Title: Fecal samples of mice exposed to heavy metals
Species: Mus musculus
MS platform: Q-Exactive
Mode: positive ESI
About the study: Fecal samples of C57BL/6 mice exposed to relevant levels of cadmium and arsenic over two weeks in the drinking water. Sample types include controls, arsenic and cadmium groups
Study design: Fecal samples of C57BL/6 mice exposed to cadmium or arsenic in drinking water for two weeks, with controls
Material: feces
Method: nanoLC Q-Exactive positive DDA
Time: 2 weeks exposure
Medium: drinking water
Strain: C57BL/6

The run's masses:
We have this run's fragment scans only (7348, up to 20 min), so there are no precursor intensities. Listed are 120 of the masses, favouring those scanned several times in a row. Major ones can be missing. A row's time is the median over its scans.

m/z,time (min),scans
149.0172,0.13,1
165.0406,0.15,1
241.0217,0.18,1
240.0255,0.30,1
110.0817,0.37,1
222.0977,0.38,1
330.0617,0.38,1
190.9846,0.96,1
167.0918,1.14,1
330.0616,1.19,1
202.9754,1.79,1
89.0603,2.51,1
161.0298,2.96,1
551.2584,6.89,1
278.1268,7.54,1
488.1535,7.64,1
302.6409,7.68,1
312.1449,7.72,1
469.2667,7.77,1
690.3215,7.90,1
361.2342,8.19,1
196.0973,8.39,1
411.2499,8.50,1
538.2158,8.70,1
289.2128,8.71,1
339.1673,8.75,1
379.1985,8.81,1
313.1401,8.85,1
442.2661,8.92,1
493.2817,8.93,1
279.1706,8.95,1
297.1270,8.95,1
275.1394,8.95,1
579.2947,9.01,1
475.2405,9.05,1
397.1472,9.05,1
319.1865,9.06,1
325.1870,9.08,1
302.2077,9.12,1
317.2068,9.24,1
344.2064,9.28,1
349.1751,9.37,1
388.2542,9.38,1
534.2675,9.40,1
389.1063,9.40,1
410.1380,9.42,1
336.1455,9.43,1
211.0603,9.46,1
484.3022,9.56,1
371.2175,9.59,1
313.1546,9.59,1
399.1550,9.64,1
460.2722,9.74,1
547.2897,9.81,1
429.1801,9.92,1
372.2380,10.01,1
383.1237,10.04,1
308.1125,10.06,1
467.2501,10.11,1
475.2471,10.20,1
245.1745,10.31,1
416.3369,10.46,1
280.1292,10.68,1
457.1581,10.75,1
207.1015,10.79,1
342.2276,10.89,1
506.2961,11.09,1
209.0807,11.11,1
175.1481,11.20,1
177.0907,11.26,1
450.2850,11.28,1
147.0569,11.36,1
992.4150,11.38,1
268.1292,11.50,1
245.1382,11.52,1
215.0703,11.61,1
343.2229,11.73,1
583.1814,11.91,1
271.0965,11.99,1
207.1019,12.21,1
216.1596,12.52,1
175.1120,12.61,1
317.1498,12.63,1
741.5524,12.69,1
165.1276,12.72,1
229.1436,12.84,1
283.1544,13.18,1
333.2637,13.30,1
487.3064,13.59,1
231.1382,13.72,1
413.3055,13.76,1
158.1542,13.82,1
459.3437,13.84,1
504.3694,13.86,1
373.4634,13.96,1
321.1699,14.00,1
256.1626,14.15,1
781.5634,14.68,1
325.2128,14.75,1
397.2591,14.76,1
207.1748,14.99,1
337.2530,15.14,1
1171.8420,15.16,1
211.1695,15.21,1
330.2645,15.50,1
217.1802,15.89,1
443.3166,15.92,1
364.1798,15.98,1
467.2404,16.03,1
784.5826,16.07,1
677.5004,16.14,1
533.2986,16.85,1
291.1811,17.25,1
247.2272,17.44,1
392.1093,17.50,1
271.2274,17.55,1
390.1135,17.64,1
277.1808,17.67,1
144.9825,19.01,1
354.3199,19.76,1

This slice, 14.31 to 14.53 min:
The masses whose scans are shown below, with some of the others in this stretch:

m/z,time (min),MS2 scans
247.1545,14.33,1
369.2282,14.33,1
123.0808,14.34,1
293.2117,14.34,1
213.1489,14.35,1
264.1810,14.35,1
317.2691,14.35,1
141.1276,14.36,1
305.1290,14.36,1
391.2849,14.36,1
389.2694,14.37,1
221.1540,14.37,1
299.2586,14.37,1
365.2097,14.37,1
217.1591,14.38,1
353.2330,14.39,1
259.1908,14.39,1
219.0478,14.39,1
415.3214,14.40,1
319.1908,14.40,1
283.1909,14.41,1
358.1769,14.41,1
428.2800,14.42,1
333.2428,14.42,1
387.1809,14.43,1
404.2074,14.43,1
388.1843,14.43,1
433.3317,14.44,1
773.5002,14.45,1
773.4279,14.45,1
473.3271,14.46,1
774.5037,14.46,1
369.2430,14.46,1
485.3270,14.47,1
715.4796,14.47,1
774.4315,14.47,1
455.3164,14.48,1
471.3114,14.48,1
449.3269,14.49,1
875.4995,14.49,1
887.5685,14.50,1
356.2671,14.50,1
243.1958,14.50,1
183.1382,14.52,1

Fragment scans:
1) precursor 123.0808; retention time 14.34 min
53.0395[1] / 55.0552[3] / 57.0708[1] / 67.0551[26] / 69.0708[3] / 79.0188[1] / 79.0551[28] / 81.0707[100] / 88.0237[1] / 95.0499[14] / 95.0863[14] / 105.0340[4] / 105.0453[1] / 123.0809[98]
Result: The ion is C8H11O+.
Peaks:
  123.0809 = C8H11O+ precursor
  95.0863 = C7H11+
  95.0499 = C6H7O+
  81.0707 = C6H9+
  79.0551 = C6H7+
  67.0551 = C5H7+

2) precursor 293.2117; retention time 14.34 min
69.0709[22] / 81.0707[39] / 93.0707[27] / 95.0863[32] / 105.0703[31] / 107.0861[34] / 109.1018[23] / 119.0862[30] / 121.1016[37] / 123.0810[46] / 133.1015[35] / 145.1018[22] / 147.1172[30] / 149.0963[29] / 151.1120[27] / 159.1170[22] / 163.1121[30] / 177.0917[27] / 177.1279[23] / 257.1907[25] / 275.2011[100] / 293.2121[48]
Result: The ion is C18H29O3+.
Peaks:
  293.2121 = C18H29O3+ precursor
  275.2011 = C18H27O2+
  257.1907 = C18H25O+
  177.1279 = C12H17O+
  177.0917 = C11H13O2+
  163.1121 = C11H15O+
  159.1170 = C12H15+
  151.1120 = C10H15O+
  149.0963 = C10H13O+
  147.1172 = C11H15+
  145.1018 = C11H13+
  133.1015 = C10H13+
  123.0810 = C8H11O+
  121.1016 = C9H13+
  119.0862 = C9H11+
  109.1018 = C8H13+
  107.0861 = C8H11+
  105.0703 = C8H9+
  95.0863 = C7H11+
  93.0707 = C7H9+
  81.0707 = C6H9+
  69.0709 = C5H9+

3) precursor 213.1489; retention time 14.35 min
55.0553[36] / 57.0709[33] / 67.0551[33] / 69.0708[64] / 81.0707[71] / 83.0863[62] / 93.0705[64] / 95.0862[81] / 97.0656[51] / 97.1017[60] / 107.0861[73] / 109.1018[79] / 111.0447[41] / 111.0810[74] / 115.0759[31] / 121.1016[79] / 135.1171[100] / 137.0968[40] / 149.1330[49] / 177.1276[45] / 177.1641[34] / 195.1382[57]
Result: The ion is C12H21O3+.
Peaks:
  195.1382 = C12H19O2+
  177.1276 = C12H17O+
  149.1330 = C11H17+
  137.0968 = C9H13O+
  135.1171 = C10H15+
  121.1016 = C9H13+
  115.0759 = C6H11O2+
  111.0810 = C7H11O+
  111.0447 = C6H7O2+
  109.1018 = C8H13+
  107.0861 = C8H11+
  97.1017 = C7H13+
  97.0656 = C6H9O+
  95.0862 = C7H11+
  93.0705 = C7H9+
  83.0863 = C6H11+
  81.0707 = C6H9+
  69.0708 = C5H9+
  67.0551 = C5H7+
  57.0709 = C4H9+
  55.0553 = C4H7+

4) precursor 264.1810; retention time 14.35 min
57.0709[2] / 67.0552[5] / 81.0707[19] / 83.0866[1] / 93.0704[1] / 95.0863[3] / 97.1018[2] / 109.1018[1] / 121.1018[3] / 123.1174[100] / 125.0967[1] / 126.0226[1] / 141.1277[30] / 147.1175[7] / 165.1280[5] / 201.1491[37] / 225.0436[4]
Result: Ion formula probably C12H26NO5+.
Peaks:
  201.1491 = C11H21O3+
  165.1280 = C11H17O+
  147.1175 = C11H15+
  141.1277 = C9H17O+
  123.1174 = C9H15+
  81.0707 = C6H9+
  67.0552 = C5H7+

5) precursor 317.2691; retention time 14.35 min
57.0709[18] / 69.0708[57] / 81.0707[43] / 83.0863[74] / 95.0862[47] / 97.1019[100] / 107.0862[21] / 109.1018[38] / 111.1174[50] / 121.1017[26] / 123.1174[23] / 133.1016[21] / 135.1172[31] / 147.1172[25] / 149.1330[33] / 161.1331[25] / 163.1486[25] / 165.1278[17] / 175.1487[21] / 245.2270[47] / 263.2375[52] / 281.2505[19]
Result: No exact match. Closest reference: 8-hydroxy-8-(3-octyloxiran-2-yl)octanoic acid, CCCCCCCCC1OC1C(O)CCCCCCC(=O)O ([M+H]+ 315.2530), shifted by +2.0157 (+H2). Likely C18H36O4, observed as [M+H]+. The formula is firmer than the structure.
Peaks:
  263.2375 = C18H31O+
  245.2270 = C18H29+
  165.1278 = C11H17O+
  163.1486 = C12H19+
  161.1331 = C12H17+
  149.1330 = C11H17+
  147.1172 = C11H15+
  135.1172 = C10H15+
  133.1016 = C10H13+
  123.1174 = C9H15+
  121.1017 = C9H13+
  111.1174 = C8H15+
  109.1018 = C8H13+
  107.0862 = C8H11+
  97.1019 = C7H13+
  95.0862 = C7H11+
  83.0863 = C6H11+
  81.0707 = C6H9+

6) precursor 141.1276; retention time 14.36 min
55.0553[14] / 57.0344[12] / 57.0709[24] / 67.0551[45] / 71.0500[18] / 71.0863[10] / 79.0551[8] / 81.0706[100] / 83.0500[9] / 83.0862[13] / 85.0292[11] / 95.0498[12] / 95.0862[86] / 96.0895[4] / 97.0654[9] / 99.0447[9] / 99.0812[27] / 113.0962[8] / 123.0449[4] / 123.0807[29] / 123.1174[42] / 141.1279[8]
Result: The ion is C9H17O+.
Peaks:
  141.1279 = C9H17O+ precursor
  123.1174 = C9H15+
  113.0962 = C7H13O+
  99.0812 = C6H11O+
  97.0654 = C6H9O+
  95.0862 = C7H11+
  83.0862 = C6H11+
  83.0500 = C5H7O+
  81.0706 = C6H9+
  79.0551 = C6H7+
  71.0863 = C5H11+
  71.0500 = C4H7O+
  67.0551 = C5H7+
  57.0709 = C4H9+
  57.0344 = C3H5O+
  55.0553 = C4H7+

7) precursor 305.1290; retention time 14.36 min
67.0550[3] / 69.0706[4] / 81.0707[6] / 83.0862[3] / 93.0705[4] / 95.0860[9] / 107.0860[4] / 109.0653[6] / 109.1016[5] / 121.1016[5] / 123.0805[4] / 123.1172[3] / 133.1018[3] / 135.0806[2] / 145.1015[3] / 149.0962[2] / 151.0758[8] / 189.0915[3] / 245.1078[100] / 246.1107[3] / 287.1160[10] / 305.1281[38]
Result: Likely formula C19H16N2O2 ([M+H]+, ion C19H17N2O2+). Likely class: Indoles and derivatives.
Peaks:
  305.1281 = C19H17N2O2+ precursor
  245.1078 = C17H13N2+
  151.0758 = C9H11O2+
  109.0653 = C7H9O+
  107.0860 = C8H11+
  95.0860 = C7H11+
  93.0705 = C7H9+
  81.0707 = C6H9+
Chance of each structure for C19H16N2O2 [M+H]+:
  bis(1H-indol-3-yl)methyl acetate, CC(=O)OC(c1c[nH]c2ccccc12)c1c[nH]c2ccccc12, p=7%
  O=C(O)CCc1c(-c2c[nH]c3ccccc23)[nH]c2ccccc12 (in silico), p=7%
  other, p=86%

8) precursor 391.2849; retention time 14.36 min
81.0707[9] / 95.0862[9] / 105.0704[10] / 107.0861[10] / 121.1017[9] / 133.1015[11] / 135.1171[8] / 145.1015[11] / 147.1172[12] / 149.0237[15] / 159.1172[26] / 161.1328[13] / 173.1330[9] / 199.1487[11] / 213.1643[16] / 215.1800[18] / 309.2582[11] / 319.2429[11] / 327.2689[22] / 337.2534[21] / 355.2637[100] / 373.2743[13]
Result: Likely formula C24H38O4 ([M+H]+, ion C24H39O4+). Likely class: Steroids and steroid derivatives.
Peaks:
  373.2743 = C24H37O3+
  355.2637 = C24H35O2+
  337.2534 = C24H33O+
  327.2689 = C23H35O+
  319.2429 = C24H31+
  309.2582 = C23H33+
  215.1800 = C16H23+
  213.1643 = C16H21+
  199.1487 = C15H19+
  173.1330 = C13H17+
  161.1328 = C12H17+
  159.1172 = C12H15+
  149.0237 = C8H5O3+
  147.1172 = C11H15+
  145.1015 = C11H13+
  135.1171 = C10H15+
  133.1015 = C10H13+
  121.1017 = C9H13+
  107.0861 = C8H11+
  105.0704 = C8H9+
  95.0862 = C7H11+
  81.0707 = C6H9+
Chance of each structure for C24H38O4 [M+H]+:
  CC(CCC(=O)O)C1CCC2C3CC(=O)C4CC(O)CCC4(C)C3CCC12C, p=9%
  3beta,7beta-Dihydroxychol-5-en-24-oic Acid, CC(CCC(=O)O)C1CCC2C3C(O)C=C4CC(O)CCC4(C)C3CCC12C, p=5%
  other, p=86%

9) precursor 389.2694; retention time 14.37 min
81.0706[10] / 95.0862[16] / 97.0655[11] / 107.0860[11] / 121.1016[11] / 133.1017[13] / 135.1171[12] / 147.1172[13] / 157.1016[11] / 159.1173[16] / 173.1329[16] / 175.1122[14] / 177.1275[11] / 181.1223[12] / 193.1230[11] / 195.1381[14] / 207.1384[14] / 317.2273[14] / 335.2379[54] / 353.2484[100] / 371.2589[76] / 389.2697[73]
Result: The ion is C24H37O4+. Likely class: Steroids and steroid derivatives.
Peaks:
  389.2697 = C24H37O4+ precursor
  371.2589 = C24H35O3+
  353.2484 = C24H33O2+
  335.2379 = C24H31O+
  317.2273 = C24H29+
  207.1384 = C13H19O2+
  195.1381 = C12H19O2+
  193.1230 = C12H17O2+
  181.1223 = C11H17O2+
  177.1275 = C12H17O+
  175.1122 = C12H15O+
  173.1329 = C13H17+
  159.1173 = C12H15+
  157.1016 = C12H13+
  147.1172 = C11H15+
  135.1171 = C10H15+
  133.1017 = C10H13+
  121.1016 = C9H13+
  107.0860 = C8H11+
  97.0655 = C6H9O+
  95.0862 = C7H11+
  81.0706 = C6H9+

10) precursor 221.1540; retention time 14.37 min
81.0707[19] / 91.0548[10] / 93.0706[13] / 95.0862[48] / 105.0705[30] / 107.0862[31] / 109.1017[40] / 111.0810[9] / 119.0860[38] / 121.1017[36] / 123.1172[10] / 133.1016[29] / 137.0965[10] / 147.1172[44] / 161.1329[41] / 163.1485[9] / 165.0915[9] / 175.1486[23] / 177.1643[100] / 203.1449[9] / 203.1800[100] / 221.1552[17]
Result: The ion is C14H21O2+.
Peaks:
  221.1552 = C14H21O2+ precursor
  203.1449 = C14H19O+
  177.1643 = C13H21+
  175.1486 = C13H19+
  165.0915 = C10H13O2+
  163.1485 = C12H19+
  161.1329 = C12H17+
  147.1172 = C11H15+
  137.0965 = C9H13O+
  133.1016 = C10H13+
  123.1172 = C9H15+
  121.1017 = C9H13+
  119.0860 = C9H11+
  111.0810 = C7H11O+
  109.1017 = C8H13+
  107.0862 = C8H11+
  105.0705 = C8H9+
  95.0862 = C7H11+
  93.0706 = C7H9+
  91.0548 = C7H7+
  81.0707 = C6H9+

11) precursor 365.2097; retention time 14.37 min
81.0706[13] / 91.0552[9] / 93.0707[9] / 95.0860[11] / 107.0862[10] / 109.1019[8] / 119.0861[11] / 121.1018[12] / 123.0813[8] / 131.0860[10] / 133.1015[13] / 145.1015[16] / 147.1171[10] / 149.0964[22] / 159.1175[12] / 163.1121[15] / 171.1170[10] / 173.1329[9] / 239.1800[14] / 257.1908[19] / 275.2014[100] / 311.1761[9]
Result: Low-mass fragments fit 173.1329 C13H17+, 171.1170 C13H15+, 159.1175 C12H15+, 147.1171 C11H15+, 145.1015 C11H13+, 133.1015 C10H13+, 131.0860 C10H11+, 123.0813 C8H11O+, 121.1018 C9H13+, 119.0861 C9H11+, 109.1019 C8H13+, 107.0862 C8H11+, 95.0860 C7H11+, 93.0707 C7H9+, 91.0552 C7H7+, 81.0706 C6H9+. Tentative formulas, best first: C22H30NaO3+, score 0.25; C24H29O3+, score 0.18.

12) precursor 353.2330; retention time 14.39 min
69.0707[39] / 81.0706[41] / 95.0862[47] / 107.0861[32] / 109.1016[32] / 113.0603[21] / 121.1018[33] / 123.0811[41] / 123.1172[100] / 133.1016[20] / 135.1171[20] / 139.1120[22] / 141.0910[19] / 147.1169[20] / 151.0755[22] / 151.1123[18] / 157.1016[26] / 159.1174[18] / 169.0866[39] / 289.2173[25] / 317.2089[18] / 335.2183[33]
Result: Likely formula C20H32O5 ([M+H]+, ion C20H33O5+).
Peaks:
  289.2173 = C19H29O2+
  169.0866 = C9H13O3+
  159.1174 = C12H15+
  157.1016 = C12H13+
  151.1123 = C10H15O+
  151.0755 = C9H11O2+
  147.1169 = C11H15+
  141.0910 = C8H13O2+
  139.1120 = C9H15O+
  135.1171 = C10H15+
  133.1016 = C10H13+
  123.1172 = C9H15+
  123.0811 = C8H11O+
  121.1018 = C9H13+
  113.0603 = C6H9O2+
  109.1016 = C8H13+
  107.0861 = C8H11+
  95.0862 = C7H11+
  81.0706 = C6H9+
  69.0707 = C5H9+

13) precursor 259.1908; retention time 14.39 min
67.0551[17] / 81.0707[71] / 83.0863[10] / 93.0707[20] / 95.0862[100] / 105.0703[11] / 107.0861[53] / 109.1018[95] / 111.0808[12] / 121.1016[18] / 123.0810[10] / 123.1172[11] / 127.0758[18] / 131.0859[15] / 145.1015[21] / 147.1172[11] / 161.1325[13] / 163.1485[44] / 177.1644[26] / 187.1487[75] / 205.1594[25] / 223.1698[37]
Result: Level 3: related to the [M+H]+ ion of 8-hydroxy-8-(3-octyloxiran-2-yl)octanoic acid, CCCCCCCCC1OC1C(O)CCCCCCC(=O)O, with -C4H8 (-56.0626 Da). Formula C14H26O4, [M+H]+. Treat the relationship as a lead only.
Peaks:
  223.1698 = C14H23O2+
  205.1594 = C14H21O+
  187.1487 = C14H19+
  177.1644 = C13H21+
  161.1325 = C12H17+
  147.1172 = C11H15+
  131.0859 = C10H11+
  123.1172 = C9H15+
  123.0810 = C8H11O+
  121.1016 = C9H13+
  111.0808 = C7H11O+
  109.1018 = C8H13+
  107.0861 = C8H11+
  105.0703 = C8H9+
  95.0862 = C7H11+
  93.0707 = C7H9+
  83.0863 = C6H11+
  81.0707 = C6H9+
  67.0551 = C5H7+

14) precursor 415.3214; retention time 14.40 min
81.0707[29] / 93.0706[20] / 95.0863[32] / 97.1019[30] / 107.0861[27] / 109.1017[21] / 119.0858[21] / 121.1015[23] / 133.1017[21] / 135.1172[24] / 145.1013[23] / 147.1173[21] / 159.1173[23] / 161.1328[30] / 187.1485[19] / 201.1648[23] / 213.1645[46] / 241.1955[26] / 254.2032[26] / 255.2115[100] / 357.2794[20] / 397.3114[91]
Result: The ion is C27H43O3+. Likely class: Steroids and steroid derivatives.
Peaks:
  397.3114 = C27H41O2+
  357.2794 = C24H37O2+
  255.2115 = C19H27+
  254.2032 = C19H26+•
  241.1955 = C18H25+
  213.1645 = C16H21+
  201.1648 = C15H21+
  187.1485 = C14H19+
  161.1328 = C12H17+
  159.1173 = C12H15+
  147.1173 = C11H15+
  145.1013 = C11H13+
  135.1172 = C10H15+
  133.1017 = C10H13+
  121.1015 = C9H13+
  119.0858 = C9H11+
  109.1017 = C8H13+
  107.0861 = C8H11+
  97.1019 = C7H13+
  95.0863 = C7H11+
  93.0706 = C7H9+
  81.0707 = C6H9+

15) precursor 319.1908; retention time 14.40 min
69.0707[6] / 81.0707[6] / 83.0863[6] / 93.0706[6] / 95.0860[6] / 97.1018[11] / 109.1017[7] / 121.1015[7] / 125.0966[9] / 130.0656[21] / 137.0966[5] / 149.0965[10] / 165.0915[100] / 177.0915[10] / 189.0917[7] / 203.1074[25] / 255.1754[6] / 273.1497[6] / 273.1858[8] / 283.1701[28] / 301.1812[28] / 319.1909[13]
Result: The ion is C19H27O4+.
Peaks:
  319.1909 = C19H27O4+ precursor
  301.1812 = C19H25O3+
  283.1701 = C19H23O2+
  273.1858 = C18H25O2+
  273.1497 = C17H21O3+
  255.1754 = C18H23O+
  203.1074 = C13H15O2+
  189.0917 = C12H13O2+
  177.0915 = C11H13O2+
  165.0915 = C10H13O2+
  149.0965 = C10H13O+
  137.0966 = C9H13O+
  125.0966 = C8H13O+
  121.1015 = C9H13+
  109.1017 = C8H13+
  97.1018 = C7H13+
  95.0860 = C7H11+
  93.0706 = C7H9+
  83.0863 = C6H11+
  81.0707 = C6H9+
  69.0707 = C5H9+

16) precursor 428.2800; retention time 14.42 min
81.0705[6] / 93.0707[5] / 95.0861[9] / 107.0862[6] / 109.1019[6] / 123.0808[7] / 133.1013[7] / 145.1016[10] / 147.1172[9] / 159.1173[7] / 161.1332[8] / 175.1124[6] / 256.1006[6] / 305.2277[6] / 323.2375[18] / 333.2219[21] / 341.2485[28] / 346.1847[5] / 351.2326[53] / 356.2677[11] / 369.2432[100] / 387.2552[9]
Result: Ion formula probably C26H38NO4+. This ion alone may not settle the call.
Peaks:
  387.2552 = C24H35O4+
  369.2432 = C24H33O3+
  351.2326 = C24H31O2+
  341.2485 = C23H33O2+
  333.2219 = C24H29O+
  323.2375 = C23H31O+
  305.2277 = C23H29+
  175.1124 = C12H15O+
  161.1332 = C12H17+
  159.1173 = C12H15+
  147.1172 = C11H15+
  145.1016 = C11H13+
  133.1013 = C10H13+
  123.0808 = C8H11O+
  109.1019 = C8H13+
  107.0862 = C8H11+
  95.0861 = C7H11+
  93.0707 = C7H9+
  81.0705 = C6H9+

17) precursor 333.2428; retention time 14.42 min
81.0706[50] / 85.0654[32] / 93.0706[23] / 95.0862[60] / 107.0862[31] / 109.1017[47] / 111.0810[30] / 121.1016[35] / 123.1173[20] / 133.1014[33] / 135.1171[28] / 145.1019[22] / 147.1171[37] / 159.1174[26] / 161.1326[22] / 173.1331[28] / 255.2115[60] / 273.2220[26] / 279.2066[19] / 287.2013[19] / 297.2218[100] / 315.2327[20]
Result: Likely formula C21H32O3 ([M+H]+, ion C21H33O3+).
Peaks:
  315.2327 = C21H31O2+
  297.2218 = C21H29O+
  287.2013 = C19H27O2+
  273.2220 = C19H29O+
  255.2115 = C19H27+
  173.1331 = C13H17+
  161.1326 = C12H17+
  159.1174 = C12H15+
  147.1171 = C11H15+
  145.1019 = C11H13+
  135.1171 = C10H15+
  133.1014 = C10H13+
  123.1173 = C9H15+
  121.1016 = C9H13+
  111.0810 = C7H11O+
  109.1017 = C8H13+
  107.0862 = C8H11+
  95.0862 = C7H11+
  93.0706 = C7H9+
  85.0654 = C5H9O+
  81.0706 = C6H9+

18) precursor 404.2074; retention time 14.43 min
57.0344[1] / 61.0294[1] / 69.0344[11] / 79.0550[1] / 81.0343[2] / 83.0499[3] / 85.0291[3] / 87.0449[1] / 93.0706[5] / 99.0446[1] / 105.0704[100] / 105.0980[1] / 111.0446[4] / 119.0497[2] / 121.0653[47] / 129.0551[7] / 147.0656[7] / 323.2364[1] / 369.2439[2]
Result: Likely formula C22H26O6 ([M+NH4]+, ion C22H30NO6+).
Peaks:
  147.0656 = C6H11O4+
  129.0551 = C6H9O3+
  121.0653 = C8H9O+
  105.0704 = C8H9+
  93.0706 = C7H9+
  69.0344 = C4H5O+
Chance of each structure for C22H26O6 [M+NH4]+:
  Cc1ccc(C2OC3COC(c4ccc(C)cc4)OC3C(C(O)CO)O2)cc1, p=47%
  Cc1ccc(C2OCC(C(O)C(O)C3COC(c4ccc(C)cc4)O3)O2)cc1, p=9%
  Cc1ccccc1C1OC2COC(c3ccccc3C)OC2C(C(O)CO)O1, p=4%
  Cc1ccc(C2OCC(C3OC(c4ccc(C)cc4)OC3C(O)CO)O2)cc1, p=3%
  other, p=37%

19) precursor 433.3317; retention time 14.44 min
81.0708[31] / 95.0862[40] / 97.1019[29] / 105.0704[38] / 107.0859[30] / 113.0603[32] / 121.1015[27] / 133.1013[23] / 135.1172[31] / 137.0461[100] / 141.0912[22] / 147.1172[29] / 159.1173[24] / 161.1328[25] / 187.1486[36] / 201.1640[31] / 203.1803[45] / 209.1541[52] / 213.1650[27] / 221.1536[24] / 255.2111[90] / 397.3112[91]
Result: The ion is C27H45O4+. Likely class: Steroids and steroid derivatives.
Peaks:
  397.3112 = C27H41O2+
  255.2111 = C19H27+
  221.1536 = C14H21O2+
  213.1650 = C16H21+
  209.1541 = C13H21O2+
  203.1803 = C15H23+
  201.1640 = C15H21+
  187.1486 = C14H19+
  161.1328 = C12H17+
  159.1173 = C12H15+
  147.1172 = C11H15+
  141.0912 = C8H13O2+
  135.1172 = C10H15+
  133.1013 = C10H13+
  121.1015 = C9H13+
  113.0603 = C6H9O2+
  107.0859 = C8H11+
  105.0704 = C8H9+
  97.1019 = C7H13+
  95.0862 = C7H11+
  81.0708 = C6H9+
Chance of each structure:
  CC(CCCC(C)C1C(O)CC2C3C(O)CC4CC(O)CCC4(C)C3CCC21C)C(=O)O as [M+H-H2O]+, p=18%
  3beta,4beta-dihydroxycholest-5-en-26-oate, CC(CCCC(C)C1CCC2C3CC=C4C(O)C(O)CCC4(C)C3CCC12C)C(=O)O as [M+H]+, p=5%
  CC(CCCC(C)C1CC(O)C2C3C(O)CC4CC(O)CCC4(C)C3CCC12C)C(=O)O as [M+H-H2O]+, p=3%
  other, p=74%

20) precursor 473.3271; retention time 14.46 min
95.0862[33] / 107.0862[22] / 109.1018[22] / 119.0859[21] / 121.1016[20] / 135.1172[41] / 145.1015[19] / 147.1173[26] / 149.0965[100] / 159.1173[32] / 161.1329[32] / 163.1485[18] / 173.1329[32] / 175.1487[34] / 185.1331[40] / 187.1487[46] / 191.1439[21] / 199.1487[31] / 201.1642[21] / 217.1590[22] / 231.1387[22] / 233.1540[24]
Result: Likely formula C29H44O5 ([M+H]+, ion C29H45O5+).
Peaks:
  233.1540 = C15H21O2+
  231.1387 = C15H19O2+
  217.1590 = C15H21O+
  201.1642 = C15H21+
  199.1487 = C15H19+
  191.1439 = C13H19O+
  187.1487 = C14H19+
  185.1331 = C14H17+
  175.1487 = C13H19+
  173.1329 = C13H17+
  163.1485 = C12H19+
  161.1329 = C12H17+
  159.1173 = C12H15+
  149.0965 = C10H13O+
  147.1173 = C11H15+
  145.1015 = C11H13+
  135.1172 = C10H15+
  121.1016 = C9H13+
  119.0859 = C9H11+
  109.1018 = C8H13+
  107.0862 = C8H11+
  95.0862 = C7H11+

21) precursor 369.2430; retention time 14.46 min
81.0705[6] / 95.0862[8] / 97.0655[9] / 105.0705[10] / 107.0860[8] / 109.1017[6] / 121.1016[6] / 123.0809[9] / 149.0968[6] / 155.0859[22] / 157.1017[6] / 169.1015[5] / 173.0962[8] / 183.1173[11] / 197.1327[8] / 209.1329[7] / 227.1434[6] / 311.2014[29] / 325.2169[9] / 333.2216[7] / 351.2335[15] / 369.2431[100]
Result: The ion is C24H33O3+. May be an in-source fragment.
Peaks:
  369.2431 = C24H33O3+ precursor
  351.2335 = C24H31O2+
  333.2216 = C24H29O+
  325.2169 = C22H29O2+
  311.2014 = C21H27O2+
  227.1434 = C16H19O+
  209.1329 = C16H17+
  197.1327 = C15H17+
  183.1173 = C14H15+
  173.0962 = C12H13O+
  169.1015 = C13H13+
  157.1017 = C12H13+
  155.0859 = C12H11+
  149.0968 = C10H13O+
  123.0809 = C8H11O+
  121.1016 = C9H13+
  109.1017 = C8H13+
  107.0860 = C8H11+
  105.0705 = C8H9+
  97.0655 = C6H9O+
  95.0862 = C7H11+
  81.0705 = C6H9+

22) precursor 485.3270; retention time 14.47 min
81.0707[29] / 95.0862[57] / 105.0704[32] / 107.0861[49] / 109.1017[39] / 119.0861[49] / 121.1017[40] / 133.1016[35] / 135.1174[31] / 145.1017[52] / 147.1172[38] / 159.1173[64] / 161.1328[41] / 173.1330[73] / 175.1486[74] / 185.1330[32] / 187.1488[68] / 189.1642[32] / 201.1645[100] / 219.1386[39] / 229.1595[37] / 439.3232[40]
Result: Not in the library, but it fragments like ilexgeninA (CC1CCC2(C(=O)O)CCC3(C)C(=CCC4C5(C)CCC(O)C(C)(C(=O)O)C5CCC43C)C2C1(C)O) offset by -18.0106 = -H2O. Ion formula C30H45O5+. Reads as water lost: an anhydro form, or an in-source dehydration ion of the same compound. Treat the relationship as a lead only.
Peaks:
  439.3232 = C29H43O3+
  229.1595 = C16H21O+
  219.1386 = C14H19O2+
  201.1645 = C15H21+
  189.1642 = C14H21+
  187.1488 = C14H19+
  185.1330 = C14H17+
  175.1486 = C13H19+
  173.1330 = C13H17+
  161.1328 = C12H17+
  159.1173 = C12H15+
  147.1172 = C11H15+
  145.1017 = C11H13+
  135.1174 = C10H15+
  133.1016 = C10H13+
  121.1017 = C9H13+
  119.0861 = C9H11+
  109.1017 = C8H13+
  107.0861 = C8H11+
  105.0704 = C8H9+
  95.0862 = C7H11+
  81.0707 = C6H9+

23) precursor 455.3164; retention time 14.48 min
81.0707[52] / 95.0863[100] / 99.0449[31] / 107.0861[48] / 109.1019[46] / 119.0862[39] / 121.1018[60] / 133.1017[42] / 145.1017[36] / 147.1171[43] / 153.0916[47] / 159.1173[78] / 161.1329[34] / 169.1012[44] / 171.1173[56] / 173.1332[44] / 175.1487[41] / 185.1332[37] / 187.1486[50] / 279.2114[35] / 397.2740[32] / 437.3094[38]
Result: The ion is C29H43O4+.
Peaks:
  437.3094 = C29H41O3+
  397.2740 = C26H37O3+
  279.2114 = C21H27+
  187.1486 = C14H19+
  185.1332 = C14H17+
  175.1487 = C13H19+
  173.1332 = C13H17+
  171.1173 = C13H15+
  169.1012 = C13H13+
  161.1329 = C12H17+
  159.1173 = C12H15+
  153.0916 = C9H13O2+
  147.1171 = C11H15+
  145.1017 = C11H13+
  133.1017 = C10H13+
  121.1018 = C9H13+
  119.0862 = C9H11+
  109.1019 = C8H13+
  107.0861 = C8H11+
  99.0449 = C5H7O2+
  95.0863 = C7H11+
  81.0707 = C6H9+

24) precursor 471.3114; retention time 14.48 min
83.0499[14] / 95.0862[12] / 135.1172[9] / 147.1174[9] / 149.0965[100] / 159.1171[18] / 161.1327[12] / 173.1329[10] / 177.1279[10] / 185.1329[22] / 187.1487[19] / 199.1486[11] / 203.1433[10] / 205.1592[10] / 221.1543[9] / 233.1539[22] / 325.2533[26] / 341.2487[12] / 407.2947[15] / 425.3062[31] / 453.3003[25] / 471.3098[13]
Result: The ion is C29H43O5+.
Peaks:
  471.3098 = C29H43O5+ precursor
  453.3003 = C29H41O4+
  425.3062 = C28H41O3+
  407.2947 = C28H39O2+
  341.2487 = C23H33O2+
  325.2533 = C23H33O+
  233.1539 = C15H21O2+
  221.1543 = C14H21O2+
  205.1592 = C14H21O+
  203.1433 = C14H19O+
  199.1486 = C15H19+
  187.1487 = C14H19+
  185.1329 = C14H17+
  177.1279 = C12H17O+
  173.1329 = C13H17+
  161.1327 = C12H17+
  159.1171 = C12H15+
  149.0965 = C10H13O+
  147.1174 = C11H15+
  135.1172 = C10H15+
  95.0862 = C7H11+
  83.0499 = C5H7O+

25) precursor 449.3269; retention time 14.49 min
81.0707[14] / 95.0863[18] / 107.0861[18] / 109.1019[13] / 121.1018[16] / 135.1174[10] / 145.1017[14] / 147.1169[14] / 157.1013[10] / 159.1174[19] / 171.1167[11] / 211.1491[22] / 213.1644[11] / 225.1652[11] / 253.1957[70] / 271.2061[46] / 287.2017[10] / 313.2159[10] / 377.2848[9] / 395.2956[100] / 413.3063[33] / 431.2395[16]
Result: Level 3: related to the [M+H-H2O]+ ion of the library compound, CC(CO)C(O)CCC(C)C1CCC2C3C(O)CC4CC(O)CCC4(C)C3CC(O)C12C, with +O -H2 (+13.9793 Da). Ion formula C27H45O5+. Treat the relationship as a lead only.
Peaks:
  413.3063 = C27H41O3+
  395.2956 = C27H39O2+
  377.2848 = C27H37O+
  271.2061 = C19H27O+
  225.1652 = C17H21+
  213.1644 = C16H21+
  211.1491 = C16H19+
  171.1167 = C13H15+
  159.1174 = C12H15+
  157.1013 = C12H13+
  147.1169 = C11H15+
  145.1017 = C11H13+
  135.1174 = C10H15+
  121.1018 = C9H13+
  109.1019 = C8H13+
  107.0861 = C8H11+

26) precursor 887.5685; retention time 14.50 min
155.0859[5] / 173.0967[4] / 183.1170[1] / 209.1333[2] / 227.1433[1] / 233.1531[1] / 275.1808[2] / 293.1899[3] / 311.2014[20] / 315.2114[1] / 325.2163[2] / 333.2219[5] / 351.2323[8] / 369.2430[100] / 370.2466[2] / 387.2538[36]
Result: Ion formula probably C52H80NaO10+. This ion alone may not settle the call.
Peaks:
  311.2014 = C21H27O2+
  155.0859 = C12H11+

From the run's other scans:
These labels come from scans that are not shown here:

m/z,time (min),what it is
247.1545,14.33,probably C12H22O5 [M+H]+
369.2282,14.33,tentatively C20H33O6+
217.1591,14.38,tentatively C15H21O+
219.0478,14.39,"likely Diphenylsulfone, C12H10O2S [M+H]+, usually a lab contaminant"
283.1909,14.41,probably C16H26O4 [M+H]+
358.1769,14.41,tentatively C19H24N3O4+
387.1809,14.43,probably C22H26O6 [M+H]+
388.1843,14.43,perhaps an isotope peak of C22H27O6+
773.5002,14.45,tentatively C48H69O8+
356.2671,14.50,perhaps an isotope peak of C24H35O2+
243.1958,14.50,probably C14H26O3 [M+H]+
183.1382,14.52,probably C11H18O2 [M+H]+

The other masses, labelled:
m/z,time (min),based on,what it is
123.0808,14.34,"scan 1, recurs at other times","C8H11O+ (perhaps background, or a peak's tail)"
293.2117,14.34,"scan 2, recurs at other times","C18H29O3+ (perhaps background, or a peak's tail)"
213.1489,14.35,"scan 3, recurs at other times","C12H21O3+ (perhaps background, or a peak's tail)"
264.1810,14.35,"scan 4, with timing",probably [M+NH4]+ of the molecule that gives 247.1545 (C12H22O5)
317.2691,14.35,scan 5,probably C18H36O4 [M+H]+
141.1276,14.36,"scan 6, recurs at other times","C9H17O+ (perhaps background, or a peak's tail)"
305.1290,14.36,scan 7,probably C19H16N2O2 [M+H]+
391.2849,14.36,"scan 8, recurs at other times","probably C24H38O4 [M+H]+ (perhaps background, or a peak's tail)"
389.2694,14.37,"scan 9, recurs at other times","C24H37O4+ (perhaps background, or a peak's tail)"
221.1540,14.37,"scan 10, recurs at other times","C14H21O2+ (perhaps background, or a peak's tail)"
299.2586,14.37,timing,probably [M+H-H2O]+ of the molecule that gives 317.2691 (C18H36O4)
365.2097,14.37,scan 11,not assigned
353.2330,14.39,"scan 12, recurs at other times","probably C20H32O5 [M+H]+ (perhaps background, or a peak's tail)"
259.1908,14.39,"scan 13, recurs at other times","probably C14H26O4 [M+H]+ (perhaps background, or a peak's tail)"
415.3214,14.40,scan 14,C27H43O3+
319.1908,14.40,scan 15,C19H27O4+
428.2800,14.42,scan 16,tentatively C26H38NO4+
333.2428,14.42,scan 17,probably C21H32O3 [M+H]+
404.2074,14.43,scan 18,probably C22H26O6 [M+NH4]+
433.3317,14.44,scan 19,C27H45O4+
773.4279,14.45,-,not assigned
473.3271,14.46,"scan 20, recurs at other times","probably C29H44O5 [M+H]+ (perhaps background, or a peak's tail)"
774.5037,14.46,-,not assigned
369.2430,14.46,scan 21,C24H33O3+
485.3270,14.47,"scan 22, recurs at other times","C30H45O5+ (perhaps background, or a peak's tail)"
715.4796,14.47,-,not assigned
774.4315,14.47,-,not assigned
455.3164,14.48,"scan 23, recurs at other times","C29H43O4+ (perhaps background, or a peak's tail)"
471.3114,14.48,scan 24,C29H43O5+
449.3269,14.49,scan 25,C27H45O5+
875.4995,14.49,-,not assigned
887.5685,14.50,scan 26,tentatively C52H80NaO10+

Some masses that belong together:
- At 14.33 min, 2 masses probably come from one molecule, C12H22O5: 247.1545 [M+H]+ and 264.1810 [M+NH4]+.
- At 14.35 min, 2 masses probably come from one molecule, C18H36O4: 317.2691 [M+H]+ and 299.2586 [M+H-H2O]+.